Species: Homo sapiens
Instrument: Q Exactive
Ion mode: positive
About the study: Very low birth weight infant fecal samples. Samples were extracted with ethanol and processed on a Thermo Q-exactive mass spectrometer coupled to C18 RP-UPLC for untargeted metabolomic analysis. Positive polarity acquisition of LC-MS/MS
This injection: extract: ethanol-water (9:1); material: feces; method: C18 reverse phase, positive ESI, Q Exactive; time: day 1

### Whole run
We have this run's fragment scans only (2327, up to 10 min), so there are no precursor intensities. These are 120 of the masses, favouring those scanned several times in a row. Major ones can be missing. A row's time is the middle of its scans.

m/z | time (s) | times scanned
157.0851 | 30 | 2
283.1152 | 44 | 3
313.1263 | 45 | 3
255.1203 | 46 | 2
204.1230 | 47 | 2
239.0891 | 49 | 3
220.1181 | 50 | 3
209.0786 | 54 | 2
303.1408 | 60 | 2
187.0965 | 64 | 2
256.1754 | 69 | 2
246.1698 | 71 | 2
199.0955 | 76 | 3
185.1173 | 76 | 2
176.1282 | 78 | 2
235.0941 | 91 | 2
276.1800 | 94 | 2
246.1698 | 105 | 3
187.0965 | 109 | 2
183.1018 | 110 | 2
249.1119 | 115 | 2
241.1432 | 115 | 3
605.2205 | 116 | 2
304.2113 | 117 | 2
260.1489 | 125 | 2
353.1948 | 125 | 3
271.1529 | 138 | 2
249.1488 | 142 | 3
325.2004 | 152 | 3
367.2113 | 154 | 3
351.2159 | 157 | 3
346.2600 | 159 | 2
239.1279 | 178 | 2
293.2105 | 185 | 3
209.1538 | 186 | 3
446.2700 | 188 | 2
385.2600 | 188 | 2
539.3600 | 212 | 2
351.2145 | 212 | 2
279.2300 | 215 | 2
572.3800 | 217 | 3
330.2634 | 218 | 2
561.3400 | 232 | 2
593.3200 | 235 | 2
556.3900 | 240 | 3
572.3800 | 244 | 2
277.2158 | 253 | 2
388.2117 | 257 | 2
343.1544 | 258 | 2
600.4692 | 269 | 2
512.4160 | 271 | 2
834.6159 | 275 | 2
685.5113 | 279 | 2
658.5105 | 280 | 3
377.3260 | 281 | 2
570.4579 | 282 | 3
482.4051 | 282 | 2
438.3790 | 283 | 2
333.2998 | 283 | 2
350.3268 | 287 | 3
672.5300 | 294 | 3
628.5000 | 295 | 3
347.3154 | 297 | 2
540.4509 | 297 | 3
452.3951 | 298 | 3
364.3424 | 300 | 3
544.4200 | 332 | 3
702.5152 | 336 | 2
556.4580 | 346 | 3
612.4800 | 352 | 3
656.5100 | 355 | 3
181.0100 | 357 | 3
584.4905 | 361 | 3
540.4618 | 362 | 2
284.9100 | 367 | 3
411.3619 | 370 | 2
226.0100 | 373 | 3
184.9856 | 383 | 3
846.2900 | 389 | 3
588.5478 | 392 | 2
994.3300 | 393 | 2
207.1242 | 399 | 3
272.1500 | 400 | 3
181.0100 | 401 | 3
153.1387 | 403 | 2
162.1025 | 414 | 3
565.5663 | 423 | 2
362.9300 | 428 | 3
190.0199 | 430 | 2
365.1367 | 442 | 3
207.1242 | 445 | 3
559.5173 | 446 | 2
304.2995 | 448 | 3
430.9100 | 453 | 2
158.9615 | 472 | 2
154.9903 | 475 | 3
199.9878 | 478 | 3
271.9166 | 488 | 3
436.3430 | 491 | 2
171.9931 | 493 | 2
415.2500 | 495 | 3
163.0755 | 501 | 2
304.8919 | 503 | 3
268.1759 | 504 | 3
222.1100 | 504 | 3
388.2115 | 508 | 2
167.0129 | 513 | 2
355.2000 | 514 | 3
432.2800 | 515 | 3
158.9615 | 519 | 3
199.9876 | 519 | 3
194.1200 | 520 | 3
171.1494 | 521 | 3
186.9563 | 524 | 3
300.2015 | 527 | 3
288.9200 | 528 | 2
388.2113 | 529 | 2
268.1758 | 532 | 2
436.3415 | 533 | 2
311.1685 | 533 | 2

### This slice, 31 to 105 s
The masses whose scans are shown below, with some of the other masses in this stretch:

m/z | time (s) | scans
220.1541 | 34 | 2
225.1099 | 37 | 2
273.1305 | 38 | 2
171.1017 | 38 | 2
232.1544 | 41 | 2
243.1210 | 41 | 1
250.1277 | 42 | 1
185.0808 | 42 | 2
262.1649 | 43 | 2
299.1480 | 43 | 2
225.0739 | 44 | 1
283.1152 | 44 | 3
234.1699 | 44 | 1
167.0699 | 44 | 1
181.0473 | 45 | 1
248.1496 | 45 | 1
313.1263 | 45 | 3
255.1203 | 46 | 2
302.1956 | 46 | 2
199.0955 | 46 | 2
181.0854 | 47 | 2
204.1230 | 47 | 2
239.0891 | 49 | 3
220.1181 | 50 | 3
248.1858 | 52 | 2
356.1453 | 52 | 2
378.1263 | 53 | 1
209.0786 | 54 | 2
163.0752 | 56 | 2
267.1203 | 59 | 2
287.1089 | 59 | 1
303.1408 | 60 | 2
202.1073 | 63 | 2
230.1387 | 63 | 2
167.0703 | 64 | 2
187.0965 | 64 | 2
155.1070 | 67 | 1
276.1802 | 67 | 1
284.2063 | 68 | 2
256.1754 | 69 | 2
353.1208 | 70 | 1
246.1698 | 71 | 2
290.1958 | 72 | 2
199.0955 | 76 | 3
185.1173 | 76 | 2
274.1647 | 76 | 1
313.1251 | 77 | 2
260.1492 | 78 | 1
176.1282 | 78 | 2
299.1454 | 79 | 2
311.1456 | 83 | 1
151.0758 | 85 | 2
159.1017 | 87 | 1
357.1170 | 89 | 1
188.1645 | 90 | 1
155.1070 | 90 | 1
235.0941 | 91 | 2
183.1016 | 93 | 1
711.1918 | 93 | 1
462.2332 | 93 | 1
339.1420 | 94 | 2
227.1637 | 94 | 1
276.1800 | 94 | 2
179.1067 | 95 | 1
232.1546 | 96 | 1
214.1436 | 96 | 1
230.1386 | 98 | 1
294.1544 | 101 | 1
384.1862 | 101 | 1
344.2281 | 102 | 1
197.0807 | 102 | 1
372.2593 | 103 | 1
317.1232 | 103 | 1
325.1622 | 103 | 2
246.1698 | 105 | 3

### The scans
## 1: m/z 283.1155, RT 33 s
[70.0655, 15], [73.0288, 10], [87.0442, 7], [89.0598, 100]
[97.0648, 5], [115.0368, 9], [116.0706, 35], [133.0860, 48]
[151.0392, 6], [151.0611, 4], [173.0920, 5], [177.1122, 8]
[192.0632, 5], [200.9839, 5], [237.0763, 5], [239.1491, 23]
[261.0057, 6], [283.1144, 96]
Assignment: Formula candidates: C10H15N6O4+ 0.08. Small ions: 173.0920 C7H13N2O3+, 116.0706 C5H10NO2+, 89.0598 C4H9O2+, 87.0442 C4H7O2+, 73.0288 C3H5O2+, 70.0655 C4H8N+. Commonly read as 89.0598 (polyethylene glycol unit), though other structures fit.

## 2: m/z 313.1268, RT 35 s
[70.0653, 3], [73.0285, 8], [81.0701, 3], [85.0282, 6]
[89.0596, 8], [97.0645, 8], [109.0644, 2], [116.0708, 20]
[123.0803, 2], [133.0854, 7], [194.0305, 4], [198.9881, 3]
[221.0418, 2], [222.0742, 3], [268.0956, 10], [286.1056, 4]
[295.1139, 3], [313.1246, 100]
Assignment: Small ions: 116.0708 C5H10NO2+, 89.0596 C4H9O2+, 85.0282 C4H5O2+, 81.0701 C6H9+, 73.0285 C3H5O2+, 70.0653 C4H8N+. Commonly read as 89.0596 (polyethylene glycol unit), 70.0653 (proline immonium), though other structures fit.

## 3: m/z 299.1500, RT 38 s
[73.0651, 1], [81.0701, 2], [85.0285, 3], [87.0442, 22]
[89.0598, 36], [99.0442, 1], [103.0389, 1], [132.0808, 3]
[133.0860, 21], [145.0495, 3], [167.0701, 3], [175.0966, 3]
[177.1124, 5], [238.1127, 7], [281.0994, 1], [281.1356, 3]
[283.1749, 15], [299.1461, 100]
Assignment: Formula candidates: C15H23O6+ 0.62. If right, neutral C15H22O6, [M+H]+. If C15H23O6+: peaks explained: 177.1124 C8H17O4+, 175.0966 C8H15O4+, 167.0701 C9H11O3+, 145.0495 C6H9O4+, 133.0860 C6H13O3+, 89.0598 C4H9O2+, 87.0442 C4H7O2+, 85.0285 C4H5O2+, 81.0701 C6H9+.

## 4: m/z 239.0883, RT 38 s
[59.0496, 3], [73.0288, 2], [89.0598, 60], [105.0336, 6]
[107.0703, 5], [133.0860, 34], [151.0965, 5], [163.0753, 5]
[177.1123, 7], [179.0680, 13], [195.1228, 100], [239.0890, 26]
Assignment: Ion formula probably C10H16NaO5+. This scan alone may not settle the call. Confidence 0.74.
Assigned peaks: m/z 89.0598 C4H9O2+ (C6H7NaO3 lost) | m/z 105.0336 C7H5O+ | m/z 107.0703 C4H11O3+ (C6H5NaO2 lost) | m/z 133.0860 C6H13O3+ (C4H3NaO2 lost) | m/z 151.0965 C6H15O4+ (C4HNaO lost) | m/z 163.0753 C10H11O2+ | m/z 179.0680 C8H12NaO3+ (C2H4O2 lost) | m/z 239.0890 precursor

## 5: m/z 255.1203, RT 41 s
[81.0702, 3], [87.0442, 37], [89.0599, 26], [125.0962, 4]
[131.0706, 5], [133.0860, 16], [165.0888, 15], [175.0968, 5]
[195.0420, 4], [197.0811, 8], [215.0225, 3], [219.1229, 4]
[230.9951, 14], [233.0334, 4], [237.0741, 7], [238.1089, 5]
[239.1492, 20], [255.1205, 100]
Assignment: Ion C11H20NaO5+, likely [M+Na]+ of C11H20O5; structure open. This scan alone may not settle the call. Confidence 0.77.
Assigned peaks: m/z 81.0702 C6H9+ (C5H11NaO5 lost) | m/z 87.0442 C4H7O2+ (C7H13NaO3 lost) | m/z 89.0599 C4H9O2+ (C7H11NaO3 lost) | m/z 125.0962 C8H13O+ (C3H7NaO4 lost) | m/z 131.0706 C6H11O3+ (C5H9NaO2 lost) | m/z 133.0860 C6H13O3+ (C5H7NaO2 lost) | m/z 165.0888 C8H14NaO2+ (C3H6O3 lost) | m/z 175.0968 C8H15O4+ (C3H5NaO lost) | m/z 219.1229 C10H19O5+ (CHNa lost) | m/z 255.1205 precursor

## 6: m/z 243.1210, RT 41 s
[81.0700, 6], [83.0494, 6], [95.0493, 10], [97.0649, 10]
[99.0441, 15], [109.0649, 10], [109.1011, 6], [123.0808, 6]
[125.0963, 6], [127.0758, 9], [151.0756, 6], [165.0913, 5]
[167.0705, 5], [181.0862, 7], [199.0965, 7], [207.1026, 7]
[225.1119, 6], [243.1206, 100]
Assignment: Ion formula probably C10H20NaO5+. This ion alone may not settle the call. Confidence 0.72.
Assigned peaks: m/z 81.0700 C6H9+ | m/z 83.0494 C5H7O+ | m/z 95.0493 C6H7O+ | m/z 97.0649 C6H9O+ | m/z 99.0441 C5H7O2+ | m/z 109.0649 C7H9O+ | m/z 109.1011 C8H13+ | m/z 123.0808 C8H11O+ | m/z 125.0963 C8H13O+ | m/z 127.0758 C7H11O2+ | m/z 151.0756 C9H11O2+ | m/z 165.0913 C10H13O2+ | m/z 243.1206 precursor

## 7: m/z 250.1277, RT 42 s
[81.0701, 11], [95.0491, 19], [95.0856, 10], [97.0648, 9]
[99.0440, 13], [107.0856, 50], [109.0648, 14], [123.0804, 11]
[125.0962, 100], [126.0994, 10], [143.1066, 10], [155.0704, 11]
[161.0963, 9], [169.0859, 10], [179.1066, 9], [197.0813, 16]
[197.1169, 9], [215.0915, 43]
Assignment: Ion formula probably C10H20NO6+. This scan alone may not settle the call. Confidence 0.81.
Assigned peaks: m/z 81.0701 C6H9+ (C4H11NO6 lost) | m/z 95.0491 C6H7O+ | m/z 95.0856 C7H11+ (C3H9NO6 lost) | m/z 97.0648 C6H9O+ (C4H11NO5 lost) | m/z 99.0440 C5H7O2+ (C5H13NO4 lost) | m/z 107.0856 C8H11+ | m/z 109.0648 C7H9O+ | m/z 123.0804 C8H11O+ | m/z 125.0962 C8H13O+ (C2H7NO5 lost) | m/z 143.1066 C8H15O2+ (C2H5NO4 lost) | m/z 155.0704 C8H11O3+ | m/z 169.0859 C9H13O3+ | m/z 197.0813 C10H13O4+ (2 H2O + NH3 lost) | m/z 215.0915 C10H15O5+ (H2O + NH3 lost)

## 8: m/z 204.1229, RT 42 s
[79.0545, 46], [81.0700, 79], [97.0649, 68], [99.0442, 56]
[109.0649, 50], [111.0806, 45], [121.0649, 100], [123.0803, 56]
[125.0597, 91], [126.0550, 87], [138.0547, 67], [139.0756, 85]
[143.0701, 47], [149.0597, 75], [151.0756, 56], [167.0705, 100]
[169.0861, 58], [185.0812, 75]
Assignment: Ion formula C9H18NO4+; adduct and structure open. This scan alone may not settle the call. Confidence 0.92.
Assigned peaks: m/z 79.0545 C6H7+ | m/z 81.0700 C6H9+ (C3H9NO4 lost) | m/z 97.0649 C6H9O+ (C3H9NO3 lost) | m/z 99.0442 C5H7O2+ (C4H11NO2 lost) | m/z 109.0649 C7H9O+ | m/z 111.0806 C7H11O+ (C2H7NO3 lost) | m/z 121.0649 C8H9O+ | m/z 123.0803 C8H11O+ | m/z 125.0597 C7H9O2+ | m/z 139.0756 C8H11O2+ | m/z 143.0701 C7H11O3+ (C2H7NO lost) | m/z 151.0756 C9H11O2+ (2 H2O + NH3 lost) | m/z 169.0861 C9H13O3+ (H2O + NH3 lost)

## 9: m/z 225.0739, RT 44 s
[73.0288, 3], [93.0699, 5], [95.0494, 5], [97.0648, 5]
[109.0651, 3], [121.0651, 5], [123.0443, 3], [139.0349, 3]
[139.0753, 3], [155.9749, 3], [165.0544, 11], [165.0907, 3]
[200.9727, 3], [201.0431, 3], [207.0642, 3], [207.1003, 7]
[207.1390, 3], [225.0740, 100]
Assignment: Ion C9H14NaO5+, likely [M+Na]+ of C9H14O5; structure open. This scan alone may not settle the call. Confidence 0.73.
Assigned peaks: m/z 73.0288 C3H5O2+ (C6H9NaO3 lost) | m/z 93.0699 C7H9+ (C2H5NaO5 lost) | m/z 95.0494 C6H7O+ (C3H7NaO4 lost) | m/z 97.0648 C6H9O+ (C3H5NaO4 lost) | m/z 109.0651 C7H9O+ (C2H5NaO4 lost) | m/z 121.0651 C8H9O+ | m/z 123.0443 C7H7O2+ | m/z 139.0753 C8H11O2+ (CH3NaO3 lost) | m/z 165.0544 C9H9O3+ | m/z 225.0740 precursor

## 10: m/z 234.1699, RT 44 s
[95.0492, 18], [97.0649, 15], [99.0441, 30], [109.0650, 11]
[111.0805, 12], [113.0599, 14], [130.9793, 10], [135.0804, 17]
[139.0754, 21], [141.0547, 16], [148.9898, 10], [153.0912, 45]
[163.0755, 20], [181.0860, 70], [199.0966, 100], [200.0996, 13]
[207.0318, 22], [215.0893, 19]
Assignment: Ion C11H24NO4+, likely [M+NH4]+ of C11H20O4; structure open. Some main peaks are unassigned, so the spectrum may be mixed.

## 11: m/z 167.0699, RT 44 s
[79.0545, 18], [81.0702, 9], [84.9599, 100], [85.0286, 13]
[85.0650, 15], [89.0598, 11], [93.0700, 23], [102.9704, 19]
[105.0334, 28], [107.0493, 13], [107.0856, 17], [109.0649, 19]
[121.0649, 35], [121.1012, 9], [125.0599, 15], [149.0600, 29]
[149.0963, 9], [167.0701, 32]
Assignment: Ion C9H11O3+, likely [M+H]+ of C9H10O3; structure open. Confidence 0.85.
Ranked candidates for C9H10O3 [M+H]+: 0.14 3-(4-hydroxyphenyl)propionic acid, O=C(O)CCc1ccc(O)cc1 | 0.04 3-phenyllactic acid, O=C(O)C(O)Cc1ccccc1 | 0.04 4-oxatricyclo[5.2.1.02,6]decane-3,5-dione, O=C1OC(=O)C2C3CCC(C3)C12 | 0.03 3-methoxy-1,3-dihydro-2-benzofuran-1-ol, COC1OC(O)c2ccccc21 | 0.75 none of these
Assigned peaks: m/z 79.0545 C6H7+ (C3H4O3 lost) | m/z 81.0702 C6H9+ (C3H2O3 lost) | m/z 85.0286 C4H5O2+ (C5H6O lost) | m/z 85.0650 C5H9O+ (C4H2O2 lost) | m/z 93.0700 C7H9+ (C2H2O3 lost) | m/z 105.0334 C7H5O+ (C2H6O2 lost) | m/z 107.0493 C7H7O+ (C2H4O2 lost) | m/z 109.0649 C7H9O+ (C2H2O2 lost) | m/z 121.0649 C8H9O+ (CH2O2 lost) | m/z 125.0599 C7H9O2+ (C2H2O lost) | m/z 149.0600 C9H9O2+ (H2O lost) | m/z 167.0701 precursor

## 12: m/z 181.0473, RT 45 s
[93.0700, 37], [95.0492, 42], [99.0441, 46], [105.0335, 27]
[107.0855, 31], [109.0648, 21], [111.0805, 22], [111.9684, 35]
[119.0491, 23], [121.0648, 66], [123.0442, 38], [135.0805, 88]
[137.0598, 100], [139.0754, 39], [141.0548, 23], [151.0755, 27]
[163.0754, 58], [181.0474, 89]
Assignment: Ion formula C7H10NaO4+; adduct and structure open. This ion alone may not settle the call.

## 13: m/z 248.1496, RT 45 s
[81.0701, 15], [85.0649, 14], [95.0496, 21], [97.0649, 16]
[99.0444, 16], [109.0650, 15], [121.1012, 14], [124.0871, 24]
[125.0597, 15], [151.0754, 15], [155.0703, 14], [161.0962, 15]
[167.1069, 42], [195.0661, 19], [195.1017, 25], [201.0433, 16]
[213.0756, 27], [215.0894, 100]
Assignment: Ion C11H22NO5+, likely [M+NH4]+ of C11H18O5; structure open. This scan alone may not settle the call. Confidence 0.89.
Assigned peaks: m/z 81.0701 C6H9+ (C5H13NO5 lost) | m/z 85.0649 C5H9O+ (C6H13NO4 lost) | m/z 95.0496 C6H7O+ | m/z 97.0649 C6H9O+ (C5H13NO4 lost) | m/z 99.0444 C5H7O2+ (C6H15NO3 lost) | m/z 109.0650 C7H9O+ | m/z 125.0597 C7H9O2+ | m/z 151.0754 C9H11O2+ | m/z 155.0703 C8H11O3+ | m/z 167.1069 C10H15O2+ | m/z 195.1017 C11H15O3+ (2 H2O + NH3 lost)

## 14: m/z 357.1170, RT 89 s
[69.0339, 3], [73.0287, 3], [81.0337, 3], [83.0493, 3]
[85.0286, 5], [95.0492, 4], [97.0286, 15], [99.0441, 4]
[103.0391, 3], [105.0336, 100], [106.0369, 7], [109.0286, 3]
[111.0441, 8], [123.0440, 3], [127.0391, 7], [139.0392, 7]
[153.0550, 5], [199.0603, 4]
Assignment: Ion C16H21O9+, likely [M+H]+ of C16H20O9; structure open. Confidence 0.96. Class: Benzene and substituted derivatives.
Assigned peaks: m/z 85.0286 C4H5O2+ | m/z 97.0286 C5H5O2+ | m/z 105.0336 C7H5O+ | m/z 111.0441 C6H7O2+ | m/z 127.0391 C6H7O3+ | m/z 139.0392 C7H7O3+ | m/z 153.0550 C8H9O3+

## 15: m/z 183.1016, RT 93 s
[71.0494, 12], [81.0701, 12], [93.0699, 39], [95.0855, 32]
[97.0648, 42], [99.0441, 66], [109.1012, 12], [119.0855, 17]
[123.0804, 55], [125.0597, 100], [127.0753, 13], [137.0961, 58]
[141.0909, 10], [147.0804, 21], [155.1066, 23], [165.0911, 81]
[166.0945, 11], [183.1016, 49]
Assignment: Ion formula C10H15O3+; adduct and structure open. Confidence 1.00.
Assigned peaks: m/z 71.0494 C4H7O+ (C6H8O2 lost) | m/z 81.0701 C6H9+ (C4H6O3 lost) | m/z 93.0699 C7H9+ (C3H6O3 lost) | m/z 95.0855 C7H11+ (C3H4O3 lost) | m/z 97.0648 C6H9O+ (C4H6O2 lost) | m/z 99.0441 C5H7O2+ (C5H8O lost) | m/z 109.1012 C8H13+ (C2H2O3 lost) | m/z 119.0855 C9H11+ (CH2O2 + H2O lost) | m/z 123.0804 C8H11O+ (C2H4O2 lost) | m/z 125.0597 C7H9O2+ (C3H6O lost) | m/z 127.0753 C7H11O2+ (C3H4O lost) | m/z 137.0961 C9H13O+ (CH2O2 lost) | m/z 141.0909 C8H13O2+ (C2H2O lost) | m/z 147.0804 C10H11O+ (2 H2O lost) | m/z 155.1066 C9H15O2+ (CO lost) | m/z 165.0911 C10H13O2+ (H2O lost) | m/z 183.1016 precursor

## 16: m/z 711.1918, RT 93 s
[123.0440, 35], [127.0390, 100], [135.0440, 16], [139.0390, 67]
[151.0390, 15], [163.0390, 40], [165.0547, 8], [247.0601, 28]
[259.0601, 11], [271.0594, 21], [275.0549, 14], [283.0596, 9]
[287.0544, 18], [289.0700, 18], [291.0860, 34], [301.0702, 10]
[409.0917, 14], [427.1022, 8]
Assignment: Ion C35H35O16+, likely [M+H]+ of C35H34O16; structure open. Confidence 0.98. Class: Flavonoids.
Ranked candidates for C35H34O16 [M+H]+: 0.16 Oc1cc(O)c2c(c1)OC(c1ccc(O)c(O)c1)C(OC1OCC(O)C(O)C1O)C2c1c(O)cc(O)c2c1OC(c1ccc(O)c(O)c1)C(O)C2 (in silico) | 0.06 Oc1cc(O)c2c(c1)OC(c1ccc(O)c(O)c1)C(O)C2c1c(OC2OCC(O)C(O)C2O)cc(O)c2c1OC(c1ccc(O)c(O)c1)C(O)C2 | 0.78 none of these
Assigned peaks: m/z 123.0440 C7H7O2+ | m/z 127.0390 C6H7O3+ | m/z 135.0440 C8H7O2+ | m/z 139.0390 C7H7O3+ | m/z 151.0390 C8H7O3+ | m/z 163.0390 C9H7O3+ | m/z 165.0547 C9H9O3+ | m/z 247.0601 C13H11O5+ | m/z 259.0601 C14H11O5+ | m/z 271.0594 C15H11O5+ | m/z 275.0549 C14H11O6+ | m/z 283.0596 C16H11O5+ | m/z 287.0544 C15H11O6+ | m/z 289.0700 C15H13O6+ | m/z 291.0860 C15H15O6+ | m/z 301.0702 C16H13O6+ | m/z 409.0917 C22H17O8+ | m/z 427.1022 C22H19O9+

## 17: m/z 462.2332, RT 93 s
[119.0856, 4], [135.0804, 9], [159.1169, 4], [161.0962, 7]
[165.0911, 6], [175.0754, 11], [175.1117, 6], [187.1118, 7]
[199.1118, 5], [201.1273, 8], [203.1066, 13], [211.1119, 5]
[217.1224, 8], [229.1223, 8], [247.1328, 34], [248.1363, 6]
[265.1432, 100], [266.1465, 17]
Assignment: Ion C21H36NO10+, likely [M+NH4]+ of C21H32O10; structure open. Confidence 0.99. Class: Prenol lipids.
Ranked candidates for C21H32O10 [M+NH4]+: 0.28 dihydrophaseic acid 4-O-glucoside, CC(C=CC1(O)C2(C)COC1(C)CC(OC1OC(CO)C(O)C(O)C1O)C2)=CC(=O)O | 0.05 CC1C2(OC3OC(CO)C(O)C(O)C3O)CC34CC(=O)OC3(CC(O)C4C)C1(C)CO2 | 0.67 none of these
Assigned peaks: m/z 119.0856 C9H11+ | m/z 135.0804 C9H11O+ | m/z 159.1169 C12H15+ | m/z 161.0962 C11H13O+ | m/z 165.0911 C10H13O2+ | m/z 175.0754 C11H11O2+ | m/z 175.1117 C12H15O+ | m/z 187.1118 C13H15O+ | m/z 199.1118 C14H15O+ | m/z 201.1273 C14H17O+ | m/z 203.1066 C13H15O2+ | m/z 211.1119 C15H15O+ | m/z 217.1224 C14H17O2+ | m/z 229.1223 C15H17O2+ | m/z 247.1328 C15H19O3+ | m/z 265.1432 C15H21O4+ (C6H15NO6 lost)

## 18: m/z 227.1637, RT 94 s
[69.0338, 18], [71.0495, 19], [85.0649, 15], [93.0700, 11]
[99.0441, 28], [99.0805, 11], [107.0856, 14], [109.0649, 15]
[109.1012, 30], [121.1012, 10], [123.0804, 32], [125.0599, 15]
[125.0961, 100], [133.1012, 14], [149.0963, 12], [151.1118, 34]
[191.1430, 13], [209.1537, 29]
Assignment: Ion formula C13H23O3+; adduct and structure open. Confidence 1.00.
Assigned peaks: m/z 69.0338 C4H5O+ (C9H18O2 lost) | m/z 71.0495 C4H7O+ (C9H16O2 lost) | m/z 85.0649 C5H9O+ (C8H14O2 lost) | m/z 93.0700 C7H9+ (C6H14O3 lost) | m/z 99.0441 C5H7O2+ (C8H16O lost) | m/z 99.0805 C6H11O+ (C7H12O2 lost) | m/z 107.0856 C8H11+ (C5H12O3 lost) | m/z 109.0649 C7H9O+ (C6H14O2 lost) | m/z 109.1012 C8H13+ (C5H10O3 lost) | m/z 123.0804 C8H11O+ (C5H12O2 lost) | m/z 125.0599 C7H9O2+ (C6H14O lost) | m/z 125.0961 C8H13O+ (C5H10O2 lost) | m/z 133.1012 C10H13+ | m/z 149.0963 C10H13O+ | m/z 151.1118 C10H15O+ (C3H8O2 lost) | m/z 191.1430 C13H19O+ (2 H2O lost) | m/z 209.1537 C13H21O2+ (H2O lost)

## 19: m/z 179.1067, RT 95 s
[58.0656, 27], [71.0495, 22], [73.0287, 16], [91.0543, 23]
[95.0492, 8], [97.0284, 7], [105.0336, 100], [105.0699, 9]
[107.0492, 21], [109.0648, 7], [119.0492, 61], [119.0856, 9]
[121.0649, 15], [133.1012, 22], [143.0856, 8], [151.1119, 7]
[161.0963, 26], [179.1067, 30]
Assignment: Ion formula C11H15O2+; adduct and structure open. Confidence 1.00.
Assigned peaks: m/z 71.0495 C4H7O+ (C7H8O lost) | m/z 73.0287 C3H5O2+ (C8H10 lost) | m/z 91.0543 C7H7+ (C4H8O2 lost) | m/z 95.0492 C6H7O+ (C5H8O lost) | m/z 97.0284 C5H5O2+ (C6H10 lost) | m/z 105.0336 C7H5O+ (C4H10O lost) | m/z 105.0699 C8H9+ (C3H6O2 lost) | m/z 107.0492 C7H7O+ (C4H8O lost) | m/z 109.0648 C7H9O+ (C4H6O lost) | m/z 119.0492 C8H7O+ (C3H8O lost) | m/z 119.0856 C9H11+ (C2H4O2 lost) | m/z 121.0649 C8H9O+ (C3H6O lost) | m/z 133.1012 C10H13+ (CH2O2 lost) | m/z 143.0856 C11H11+ (2 H2O lost) | m/z 151.1119 C10H15O+ (CO lost) | m/z 161.0963 C11H13O+ (H2O lost) | m/z 179.1067 precursor

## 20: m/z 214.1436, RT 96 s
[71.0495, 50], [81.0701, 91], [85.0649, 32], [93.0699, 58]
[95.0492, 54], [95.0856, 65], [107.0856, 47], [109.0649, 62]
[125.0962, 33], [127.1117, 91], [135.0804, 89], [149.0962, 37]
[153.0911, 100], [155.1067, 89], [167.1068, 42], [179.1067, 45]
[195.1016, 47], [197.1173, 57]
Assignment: Ion formula C11H20NO3+; adduct and structure open. Confidence 1.00.
Assigned peaks: m/z 71.0495 C4H7O+ (C7H13NO2 lost) | m/z 81.0701 C6H9+ (C5H11NO3 lost) | m/z 85.0649 C5H9O+ (C6H11NO2 lost) | m/z 93.0699 C7H9+ (C4H11NO3 lost) | m/z 95.0492 C6H7O+ (C5H13NO2 lost) | m/z 95.0856 C7H11+ (C4H9NO3 lost) | m/z 107.0856 C8H11+ (C3H9NO3 lost) | m/z 109.0649 C7H9O+ (C4H11NO2 lost) | m/z 125.0962 C8H13O+ (C3H7NO2 lost) | m/z 127.1117 C8H15O+ (C3H5NO2 lost) | m/z 135.0804 C9H11O+ | m/z 149.0962 C10H13O+ | m/z 153.0911 C9H13O2+ (C2H7NO lost) | m/z 155.1067 C9H15O2+ (C2H5NO lost) | m/z 167.1068 C10H15O2+ (CH5NO lost) | m/z 179.1067 C11H15O2+ (H2O + NH3 lost) | m/z 197.1173 C11H17O3+ (NH3 lost)

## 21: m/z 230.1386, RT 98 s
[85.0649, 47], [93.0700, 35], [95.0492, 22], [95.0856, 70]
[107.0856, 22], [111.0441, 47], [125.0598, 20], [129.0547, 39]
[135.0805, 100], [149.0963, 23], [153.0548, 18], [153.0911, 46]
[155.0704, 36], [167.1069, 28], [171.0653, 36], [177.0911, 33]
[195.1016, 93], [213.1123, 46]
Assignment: Ion formula C11H20NO4+; adduct and structure open. Confidence 1.00.
Assigned peaks: m/z 85.0649 C5H9O+ (C6H11NO3 lost) | m/z 93.0700 C7H9+ (C4H11NO4 lost) | m/z 95.0492 C6H7O+ (C5H13NO3 lost) | m/z 95.0856 C7H11+ (C4H9NO4 lost) | m/z 107.0856 C8H11+ (C3H9NO4 lost) | m/z 111.0441 C6H7O2+ (C5H13NO2 lost) | m/z 125.0598 C7H9O2+ (C4H11NO2 lost) | m/z 129.0547 C6H9O3+ (C5H11NO lost) | m/z 135.0805 C9H11O+ | m/z 149.0963 C10H13O+ | m/z 153.0548 C8H9O3+ | m/z 153.0911 C9H13O2+ (C2H7NO2 lost) | m/z 155.0704 C8H11O3+ (C3H9NO lost) | m/z 167.1069 C10H15O2+ (CH5NO2 lost) | m/z 171.0653 C8H11O4+ (C3H9N lost) | m/z 177.0911 C11H13O2+ (2 H2O + NH3 lost) | m/z 195.1016 C11H15O3+ (H2O + NH3 lost) | m/z 213.1123 C11H17O4+ (NH3 lost)

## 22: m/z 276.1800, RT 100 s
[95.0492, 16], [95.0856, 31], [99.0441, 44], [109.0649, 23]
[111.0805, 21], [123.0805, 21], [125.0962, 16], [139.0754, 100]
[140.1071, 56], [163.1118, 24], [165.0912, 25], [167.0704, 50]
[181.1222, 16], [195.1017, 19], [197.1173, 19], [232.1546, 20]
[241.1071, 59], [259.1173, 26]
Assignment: Ion formula C13H26NO5+; adduct and structure open. This ion alone may not settle the call. Confidence 0.91.
Assigned peaks: m/z 95.0492 C6H7O+ | m/z 95.0856 C7H11+ (C6H15NO5 lost) | m/z 99.0441 C5H7O2+ (C8H19NO3 lost) | m/z 109.0649 C7H9O+ | m/z 111.0805 C7H11O+ (C6H15NO4 lost) | m/z 123.0805 C8H11O+ | m/z 125.0962 C8H13O+ (C5H13NO4 lost) | m/z 139.0754 C8H11O2+ | m/z 140.1071 C8H14NO+ (C5H12O4 lost) | m/z 163.1118 C11H15O+ | m/z 165.0912 C10H13O2+ | m/z 181.1222 C11H17O2+ | m/z 195.1017 C11H15O3+ | m/z 197.1173 C11H17O3+ | m/z 232.1546 C11H22NO4+ (C2H4O lost)

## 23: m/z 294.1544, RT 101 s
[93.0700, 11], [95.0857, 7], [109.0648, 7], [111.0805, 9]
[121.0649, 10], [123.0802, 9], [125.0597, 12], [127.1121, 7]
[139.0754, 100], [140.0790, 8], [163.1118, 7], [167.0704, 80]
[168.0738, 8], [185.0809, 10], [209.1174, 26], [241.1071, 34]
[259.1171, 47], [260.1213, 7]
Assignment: Ion C12H24NO7+, likely [M+NH4]+ of C12H20O7; structure open. Confidence 0.96.
Assigned peaks: m/z 93.0700 C7H9+ | m/z 95.0857 C7H11+ (C5H13NO7 lost) | m/z 109.0648 C7H9O+ | m/z 111.0805 C7H11O+ (C5H13NO6 lost) | m/z 121.0649 C8H9O+ | m/z 123.0802 C8H11O+ | m/z 125.0597 C7H9O2+ | m/z 127.1121 C8H15O+ (C4H9NO6 lost) | m/z 139.0754 C8H11O2+ | m/z 163.1118 C11H15O+ | m/z 167.0704 C9H11O3+ | m/z 185.0809 C9H13O4+ | m/z 241.1071 C12H17O5+ (2 H2O + NH3 lost) | m/z 259.1171 C12H19O6+ (H2O + NH3 lost)

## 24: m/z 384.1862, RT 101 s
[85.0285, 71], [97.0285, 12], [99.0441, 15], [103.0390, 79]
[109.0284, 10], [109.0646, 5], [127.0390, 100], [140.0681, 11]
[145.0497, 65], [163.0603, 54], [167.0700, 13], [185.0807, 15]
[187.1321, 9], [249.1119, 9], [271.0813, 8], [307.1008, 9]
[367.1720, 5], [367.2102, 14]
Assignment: Ion C15H30NO10+, likely [M+NH4]+ of C15H26O10; structure open. Confidence 0.97. Class: Saccharolipids.
Ranked candidates for C15H26O10 [M+NH4]+: 0.22 CC(C)OC1OC(COC(=O)CC(C)(O)CC(=O)O)C(O)C(O)C1O | 0.13 CC(C)OC1OC(CO)C(OC(=O)CC(C)(O)CC(=O)O)C(O)C1O | 0.65 none of these
Assigned peaks: m/z 85.0285 C4H5O2+ | m/z 97.0285 C5H5O2+ | m/z 99.0441 C5H7O2+ | m/z 103.0390 C4H7O3+ | m/z 109.0284 C6H5O2+ | m/z 109.0646 C7H9O+ | m/z 127.0390 C6H7O3+ | m/z 145.0497 C6H9O4+ | m/z 163.0603 C6H11O5+ | m/z 167.0700 C9H11O3+ | m/z 185.0807 C9H13O4+ | m/z 187.1321 C10H19O3+ (C5H11NO7 lost) | m/z 249.1119 C14H17O4+ | m/z 271.0813 C12H15O7+

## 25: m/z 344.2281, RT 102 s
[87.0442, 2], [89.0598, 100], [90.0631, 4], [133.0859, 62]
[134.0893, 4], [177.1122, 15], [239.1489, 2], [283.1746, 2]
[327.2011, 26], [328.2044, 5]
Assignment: C14H30O8, seen as [M+NH4]+; assigned to heptaethylene glycol, OCCOCCOCCOCCOCCOCCOCCO. Confidence 0.96. Class: Organooxygen compounds.
Ranked candidates for C14H30O8 [M+NH4]+: 0.96 heptaethylene glycol, OCCOCCOCCOCCOCCOCCOCCO | 0.04 none of these
Assigned peaks: m/z 89.0598 C4H9O2+ (*CCOCCO) | m/z 133.0859 C6H13O3+ (*CCOCCOCCO) | m/z 177.1122 C8H17O4+ (*CCOCCOCCOCCO) | m/z 327.2011 C14H31O8+ (NH3 lost)

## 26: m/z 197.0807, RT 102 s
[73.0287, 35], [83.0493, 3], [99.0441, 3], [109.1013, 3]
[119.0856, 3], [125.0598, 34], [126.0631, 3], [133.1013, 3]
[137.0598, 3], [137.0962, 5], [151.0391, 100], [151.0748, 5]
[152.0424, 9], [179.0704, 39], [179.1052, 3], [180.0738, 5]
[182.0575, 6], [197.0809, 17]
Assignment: Ion formula C10H13O4+; adduct and structure open. Confidence 1.00. Class: Organooxygen compounds.
Assigned peaks: m/z 73.0287 C3H5O2+ (C7H8O2 lost) | m/z 125.0598 C7H9O2+ (C3H4O2 lost) | m/z 151.0391 C8H7O3+ (C2H6O lost) | m/z 151.0748 C9H11O2+ (CH2O2 lost) | m/z 179.0704 C10H11O3+ (H2O lost) | m/z 197.0809 precursor

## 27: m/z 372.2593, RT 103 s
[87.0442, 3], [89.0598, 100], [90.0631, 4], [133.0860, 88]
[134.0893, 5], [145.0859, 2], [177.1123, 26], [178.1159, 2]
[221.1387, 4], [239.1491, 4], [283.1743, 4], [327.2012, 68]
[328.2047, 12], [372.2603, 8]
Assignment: Ion C16H38NO8+, likely [M+NH4]+ of C16H34O8; structure open. Confidence 0.95. Class: Organooxygen compounds.
Ranked candidates for C16H34O8 [M+NH4]+: 0.20 CCOCCOCCOCCOCCOCCOCCOCCO | 0.80 none of these
Assigned peaks: m/z 89.0598 C4H9O2+ | m/z 133.0860 C6H13O3+ | m/z 177.1123 C8H17O4+ | m/z 327.2012 C14H31O8+ (C2H7N lost) | m/z 372.2603 precursor

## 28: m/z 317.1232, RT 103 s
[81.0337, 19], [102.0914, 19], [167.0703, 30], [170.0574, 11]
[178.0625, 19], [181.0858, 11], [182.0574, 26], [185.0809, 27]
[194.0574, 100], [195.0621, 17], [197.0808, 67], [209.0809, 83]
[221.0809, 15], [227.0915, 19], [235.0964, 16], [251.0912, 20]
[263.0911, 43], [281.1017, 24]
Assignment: Ion C14H21O8+, likely [M+H]+ of C14H20O8; structure open. Confidence 0.96.
Assigned peaks: m/z 81.0337 C5H5O+ | m/z 167.0703 C9H11O3+ (C5H10O5 lost) | m/z 170.0574 C8H10O4+• | m/z 178.0625 C10H10O3+• | m/z 181.0858 C10H13O3+ (C4H8O5 lost) | m/z 182.0574 C9H10O4+• | m/z 185.0809 C9H13O4+ (C5H8O4 lost) | m/z 194.0574 C10H10O4+• | m/z 197.0808 C10H13O4+ (C4H8O4 lost) | m/z 209.0809 C11H13O4+ (C3H8O4 lost) | m/z 221.0809 C12H13O4+ | m/z 227.0915 C11H15O5+ (C3H6O3 lost) | m/z 235.0964 C13H15O4+ | m/z 251.0912 C13H15O5+ | m/z 263.0911 C14H15O5+ (3 H2O lost) | m/z 281.1017 C14H17O6+ (2 H2O lost)

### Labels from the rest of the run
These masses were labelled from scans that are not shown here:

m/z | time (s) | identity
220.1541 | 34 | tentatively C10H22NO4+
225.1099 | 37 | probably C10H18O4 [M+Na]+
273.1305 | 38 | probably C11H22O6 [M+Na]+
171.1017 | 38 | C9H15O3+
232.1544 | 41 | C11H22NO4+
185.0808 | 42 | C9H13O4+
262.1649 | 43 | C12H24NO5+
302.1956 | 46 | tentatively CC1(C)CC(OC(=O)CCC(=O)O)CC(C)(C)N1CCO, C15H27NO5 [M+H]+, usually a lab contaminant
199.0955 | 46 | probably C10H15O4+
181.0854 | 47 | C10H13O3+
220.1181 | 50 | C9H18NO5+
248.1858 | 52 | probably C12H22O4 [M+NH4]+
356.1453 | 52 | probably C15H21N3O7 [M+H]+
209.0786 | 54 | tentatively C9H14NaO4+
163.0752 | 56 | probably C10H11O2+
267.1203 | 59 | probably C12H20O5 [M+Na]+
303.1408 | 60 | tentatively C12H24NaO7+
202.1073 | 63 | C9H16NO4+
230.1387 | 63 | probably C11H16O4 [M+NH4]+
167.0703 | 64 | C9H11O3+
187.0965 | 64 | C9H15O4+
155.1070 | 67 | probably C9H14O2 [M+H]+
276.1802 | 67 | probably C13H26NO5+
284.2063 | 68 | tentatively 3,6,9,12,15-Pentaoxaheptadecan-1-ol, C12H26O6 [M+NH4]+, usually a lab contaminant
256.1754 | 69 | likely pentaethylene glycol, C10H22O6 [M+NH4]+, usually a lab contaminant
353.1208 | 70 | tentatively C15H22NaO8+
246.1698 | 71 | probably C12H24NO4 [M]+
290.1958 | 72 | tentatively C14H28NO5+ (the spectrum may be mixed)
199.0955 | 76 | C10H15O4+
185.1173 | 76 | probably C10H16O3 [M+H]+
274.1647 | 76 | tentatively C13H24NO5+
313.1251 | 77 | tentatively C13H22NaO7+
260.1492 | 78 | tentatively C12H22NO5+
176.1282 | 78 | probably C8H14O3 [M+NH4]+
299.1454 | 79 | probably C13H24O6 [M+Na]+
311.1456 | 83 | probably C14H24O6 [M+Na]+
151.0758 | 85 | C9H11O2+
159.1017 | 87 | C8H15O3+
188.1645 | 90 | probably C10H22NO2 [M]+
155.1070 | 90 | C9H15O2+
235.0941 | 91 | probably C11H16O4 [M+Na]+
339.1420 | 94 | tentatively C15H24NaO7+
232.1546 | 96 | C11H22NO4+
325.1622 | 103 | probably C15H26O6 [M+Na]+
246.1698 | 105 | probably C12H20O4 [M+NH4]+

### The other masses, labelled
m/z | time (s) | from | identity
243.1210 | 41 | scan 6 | tentatively C10H20NaO5+
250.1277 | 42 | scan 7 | tentatively C10H20NO6+
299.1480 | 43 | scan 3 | unlabelled
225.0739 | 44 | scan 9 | probably C9H14O5 [M+Na]+
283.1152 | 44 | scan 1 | unlabelled
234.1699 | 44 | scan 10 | probably C11H20O4 [M+NH4]+ (the spectrum may be mixed)
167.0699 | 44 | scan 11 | probably C9H10O3 [M+H]+
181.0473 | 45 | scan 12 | probably C7H10NaO4+
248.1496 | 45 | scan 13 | probably C11H18O5 [M+NH4]+
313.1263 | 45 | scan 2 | unlabelled
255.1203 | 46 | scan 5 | probably C11H20O5 [M+Na]+
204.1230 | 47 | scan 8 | probably C9H18NO4+
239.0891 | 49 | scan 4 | tentatively C10H16NaO5+
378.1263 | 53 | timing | probably [M+Na]+ of the molecule that gives 356.1453 (C15H21N3O7)
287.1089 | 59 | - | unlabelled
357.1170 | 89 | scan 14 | probably C16H20O9 [M+H]+
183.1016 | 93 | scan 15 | C10H15O3+
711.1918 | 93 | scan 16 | probably C35H34O16 [M+H]+
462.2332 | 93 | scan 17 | probably C21H32O10 [M+NH4]+
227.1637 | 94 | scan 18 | C13H23O3+
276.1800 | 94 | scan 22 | probably C13H26NO5+
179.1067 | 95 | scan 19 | C11H15O2+
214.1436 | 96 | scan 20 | C11H20NO3+
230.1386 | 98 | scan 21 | C11H20NO4+
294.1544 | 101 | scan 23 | probably C12H20O7 [M+NH4]+
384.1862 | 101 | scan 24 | probably C15H26O10 [M+NH4]+
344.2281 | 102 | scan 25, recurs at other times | heptaethylene glycol, C14H30O8 [M+NH4]+, usually a lab contaminant (perhaps background, or a peak's tail)
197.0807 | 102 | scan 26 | C10H13O4+
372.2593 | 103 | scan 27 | probably C16H34O8 [M+NH4]+, in a PEG-type series, so probably a contaminant
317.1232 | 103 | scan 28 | probably C14H20O8 [M+H]+

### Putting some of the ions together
- At 52 s, 2 masses probably come from one molecule, C15H21N3O7: 356.1453 [M+H]+ and 378.1263 [M+Na]+.